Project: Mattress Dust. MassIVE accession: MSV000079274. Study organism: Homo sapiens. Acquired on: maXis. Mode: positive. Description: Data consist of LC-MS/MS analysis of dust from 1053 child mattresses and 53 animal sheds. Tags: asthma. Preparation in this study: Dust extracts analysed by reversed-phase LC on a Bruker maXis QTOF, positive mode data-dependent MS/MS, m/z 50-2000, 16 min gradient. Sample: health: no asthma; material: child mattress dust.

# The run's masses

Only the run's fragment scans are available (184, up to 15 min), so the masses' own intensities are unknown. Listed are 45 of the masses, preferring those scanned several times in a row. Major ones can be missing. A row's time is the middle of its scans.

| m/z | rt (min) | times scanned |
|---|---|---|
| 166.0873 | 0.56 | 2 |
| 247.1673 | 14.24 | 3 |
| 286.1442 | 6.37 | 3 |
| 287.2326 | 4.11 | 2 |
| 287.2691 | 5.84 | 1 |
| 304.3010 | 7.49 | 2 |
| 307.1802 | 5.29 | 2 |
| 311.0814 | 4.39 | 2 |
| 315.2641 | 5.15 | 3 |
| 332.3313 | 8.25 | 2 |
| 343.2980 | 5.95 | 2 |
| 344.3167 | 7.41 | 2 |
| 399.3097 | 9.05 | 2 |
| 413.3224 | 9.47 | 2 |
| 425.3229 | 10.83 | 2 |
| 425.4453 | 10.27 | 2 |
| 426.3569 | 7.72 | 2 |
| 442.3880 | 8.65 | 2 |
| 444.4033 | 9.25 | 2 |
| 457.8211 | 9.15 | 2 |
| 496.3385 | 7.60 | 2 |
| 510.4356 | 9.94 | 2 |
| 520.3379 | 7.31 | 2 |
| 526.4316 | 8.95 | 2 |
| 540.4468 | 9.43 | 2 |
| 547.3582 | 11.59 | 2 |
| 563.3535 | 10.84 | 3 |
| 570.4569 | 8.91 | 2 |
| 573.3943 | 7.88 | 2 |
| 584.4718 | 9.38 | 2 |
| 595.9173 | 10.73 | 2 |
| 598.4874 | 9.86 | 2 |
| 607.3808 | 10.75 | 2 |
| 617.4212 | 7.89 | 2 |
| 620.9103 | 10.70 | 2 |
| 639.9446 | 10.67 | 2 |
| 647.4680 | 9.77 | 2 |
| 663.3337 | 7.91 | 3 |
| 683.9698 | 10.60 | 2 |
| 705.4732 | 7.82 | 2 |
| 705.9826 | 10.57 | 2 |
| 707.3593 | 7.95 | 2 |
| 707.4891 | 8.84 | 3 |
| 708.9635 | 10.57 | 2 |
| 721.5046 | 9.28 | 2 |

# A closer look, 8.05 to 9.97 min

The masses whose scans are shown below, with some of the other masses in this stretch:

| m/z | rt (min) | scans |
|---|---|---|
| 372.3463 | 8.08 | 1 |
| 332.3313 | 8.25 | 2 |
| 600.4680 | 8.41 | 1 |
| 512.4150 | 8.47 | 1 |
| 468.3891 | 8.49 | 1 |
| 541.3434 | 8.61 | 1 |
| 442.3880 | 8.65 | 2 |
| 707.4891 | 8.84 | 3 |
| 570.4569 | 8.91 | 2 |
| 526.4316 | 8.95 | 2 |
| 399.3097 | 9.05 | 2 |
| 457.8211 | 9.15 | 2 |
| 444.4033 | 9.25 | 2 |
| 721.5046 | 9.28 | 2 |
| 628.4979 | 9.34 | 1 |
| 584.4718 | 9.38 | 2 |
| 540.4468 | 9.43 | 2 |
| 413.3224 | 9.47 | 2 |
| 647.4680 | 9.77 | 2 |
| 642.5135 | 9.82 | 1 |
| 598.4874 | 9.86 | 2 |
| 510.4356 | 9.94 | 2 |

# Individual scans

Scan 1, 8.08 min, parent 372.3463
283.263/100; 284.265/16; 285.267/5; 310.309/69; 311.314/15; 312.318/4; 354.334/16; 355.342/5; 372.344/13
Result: C22H46NO3+; most likely C22H45NO3 as [M+H]+. No structure assigned.
Assigned peaks: 283.263 C18H35O2+; 310.309 C20H40NO+; 354.334 C22H44NO2+; 372.344 precursor
Ranked candidates for C22H46NO3 [M]+: 11% 2-hexadecanoyloxyethyl-(2-hydroxyethyl)-dimethylazanium, CCCCCCCCCCCCCCCC(=O)OCC[N+](C)(C)CCO; 89% none of these

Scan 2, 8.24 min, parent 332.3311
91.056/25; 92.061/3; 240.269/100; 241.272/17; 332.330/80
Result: [M]+ of C23H42N: Benzyl-dimethyl-tetradecylammonium, CCCCCCCCCCCCCC[N+](C)(C)Cc1ccccc1, or an isomer much like it.
Assigned peaks: 91.056 C7H7+; 240.269 C16H34N+; 332.330 precursor

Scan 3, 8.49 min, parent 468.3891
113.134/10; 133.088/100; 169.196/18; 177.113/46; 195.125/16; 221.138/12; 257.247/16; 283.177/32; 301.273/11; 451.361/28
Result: Ion formula C24H54NO7+; adduct and structure open. Class: Organooxygen compounds.
Assigned peaks: 113.134 C8H17+; 169.196 C12H25+; 257.247 C16H33O2+; 283.177 C12H27O7+; 451.361 C24H51O7+

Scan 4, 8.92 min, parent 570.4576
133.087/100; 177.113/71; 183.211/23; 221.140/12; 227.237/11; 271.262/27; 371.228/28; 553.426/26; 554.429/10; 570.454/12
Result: C29H64NO9+; most likely C29H60O9 as [M+NH4]+. No structure assigned. Class: Organooxygen compounds.
Assigned peaks: 133.087 C6H13O3+; 177.113 C8H17O4+; 183.211 C13H27+; 227.237 C15H31O+; 271.262 C17H35O2+; 371.228 C16H35O9+; 553.426 C29H61O9+; 570.454 precursor
Ranked candidates for C29H60O9 [M+NH4]+: 28% CCCCCCCCCCCCCOCCOCCOCCOCCOCCOCCOCCOCCO; 10% CC(C)CCCCCCCCCCOCCOCCOCCOCCOCCOCCOCCOCCO; 62% none of these

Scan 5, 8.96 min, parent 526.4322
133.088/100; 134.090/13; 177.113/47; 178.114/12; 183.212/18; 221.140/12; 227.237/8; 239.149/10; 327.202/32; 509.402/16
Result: C27H60NO8+; most likely C27H56O8 as [M+NH4]+. No structure assigned. Class: Organooxygen compounds.
Assigned peaks: 183.212 C13H27+; 227.237 C15H31O+; 239.149 C10H23O6+; 327.202 C14H31O8+; 509.402 C27H57O8+
Ranked candidates for C27H56O8 [M+NH4]+: 23% CCCCCCCCCCCCCOCCOCCOCCOCCOCCOCCOCCO; 15% CC(C)CCCCCCCCCCOCCOCCOCCOCCOCCOCCOCCO; 62% none of these

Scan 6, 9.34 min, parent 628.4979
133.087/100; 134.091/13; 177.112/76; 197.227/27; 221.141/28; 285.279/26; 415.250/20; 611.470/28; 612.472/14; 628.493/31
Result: Ion formula C32H70NO10+; adduct and structure open. Class: Organooxygen compounds.
Assigned peaks: 133.087 C6H13O3+; 177.112 C8H17O4+; 197.227 C14H29+; 285.279 C18H37O2+; 415.250 C18H39O10+; 611.470 C32H67O10+; 628.493 precursor

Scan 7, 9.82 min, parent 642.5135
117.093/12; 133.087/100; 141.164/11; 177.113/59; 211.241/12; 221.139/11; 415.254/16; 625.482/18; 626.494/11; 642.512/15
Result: C33H72NO10+; most likely C33H68O10 as [M+NH4]+. No structure assigned. Class: Organooxygen compounds.
Assigned peaks: 133.087 C6H13O3+; 141.164 C10H21+; 177.113 C8H17O4+; 211.241 C15H31+; 221.139 C10H21O5+; 415.254 C18H39O10+; 625.482 C33H69O10+; 642.512 precursor
Ranked candidates for C33H68O10 [M+NH4]+: 45% CCCCCCCCCCCCCCCOCCOCCOCCOCCOCCOCCOCCOCCOCCO; 55% none of these

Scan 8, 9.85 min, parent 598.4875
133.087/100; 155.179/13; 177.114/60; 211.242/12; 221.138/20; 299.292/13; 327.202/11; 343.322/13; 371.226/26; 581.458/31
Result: Ion formula C31H68NO9+; adduct and structure open. Class: Organooxygen compounds.
Assigned peaks: 155.179 C11H23+; 211.242 C15H31+; 299.292 C19H39O2+; 327.202 C14H31O8+; 371.226 C16H35O9+; 581.458 C31H65O9+

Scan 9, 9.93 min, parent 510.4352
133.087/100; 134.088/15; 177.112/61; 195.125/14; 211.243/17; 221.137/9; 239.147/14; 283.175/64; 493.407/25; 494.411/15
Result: C27H60NO7+; most likely C27H56O7 as [M+NH4]+. No structure assigned. Class: Organooxygen compounds.
Assigned peaks: 211.243 C15H31+; 239.147 C10H23O6+; 283.175 C12H27O7+; 493.407 C27H57O7+; 494.411 C26H56NO7+
Ranked candidates for C27H56O7 [M+NH4]+: 45% CCCCCCCCCCCCCCCOCCOCCOCCOCCOCCOCCO; 55% none of these

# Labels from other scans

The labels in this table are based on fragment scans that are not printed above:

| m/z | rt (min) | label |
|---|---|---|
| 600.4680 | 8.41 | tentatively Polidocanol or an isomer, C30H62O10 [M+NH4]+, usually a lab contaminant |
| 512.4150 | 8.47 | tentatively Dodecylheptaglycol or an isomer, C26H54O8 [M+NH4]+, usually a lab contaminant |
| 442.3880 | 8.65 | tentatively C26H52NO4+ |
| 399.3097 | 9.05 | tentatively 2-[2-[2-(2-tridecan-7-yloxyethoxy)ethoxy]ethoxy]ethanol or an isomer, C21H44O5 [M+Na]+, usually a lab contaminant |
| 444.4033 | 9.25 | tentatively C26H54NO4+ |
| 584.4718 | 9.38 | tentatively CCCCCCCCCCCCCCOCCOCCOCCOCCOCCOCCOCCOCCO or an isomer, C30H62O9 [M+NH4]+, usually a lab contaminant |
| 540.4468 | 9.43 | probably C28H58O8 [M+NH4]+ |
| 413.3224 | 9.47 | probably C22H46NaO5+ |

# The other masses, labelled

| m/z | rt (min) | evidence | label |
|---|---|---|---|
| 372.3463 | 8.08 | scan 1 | probably C22H45NO3 [M+H]+ |
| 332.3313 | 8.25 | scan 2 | Benzyl-dimethyl-tetradecylammonium or an isomer, C23H42N [M]+, usually a lab contaminant |
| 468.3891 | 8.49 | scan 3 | C24H54NO7+ |
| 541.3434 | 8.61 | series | probably an ethoxylated polymer, one of a series with steps of C2H4O |
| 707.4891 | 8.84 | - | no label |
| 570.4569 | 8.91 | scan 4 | probably C29H60O9 [M+NH4]+ |
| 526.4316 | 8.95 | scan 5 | probably C27H56O8 [M+NH4]+ |
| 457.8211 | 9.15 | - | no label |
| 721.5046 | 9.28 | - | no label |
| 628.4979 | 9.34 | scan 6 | C32H70NO10+ |
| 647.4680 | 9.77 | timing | probably [M+Na]+ of the molecule that gives 642.5135 (C33H68O10) |
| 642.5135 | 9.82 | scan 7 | probably C33H68O10 [M+NH4]+ |
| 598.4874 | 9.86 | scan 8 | C31H68NO9+ |
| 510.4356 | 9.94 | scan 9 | probably C27H56O7 [M+NH4]+ |

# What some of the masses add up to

- At 9.82 min, 2 masses probably come from one molecule, C33H68O10: 642.5135 [M+NH4]+ and 647.4680 [M+Na]+.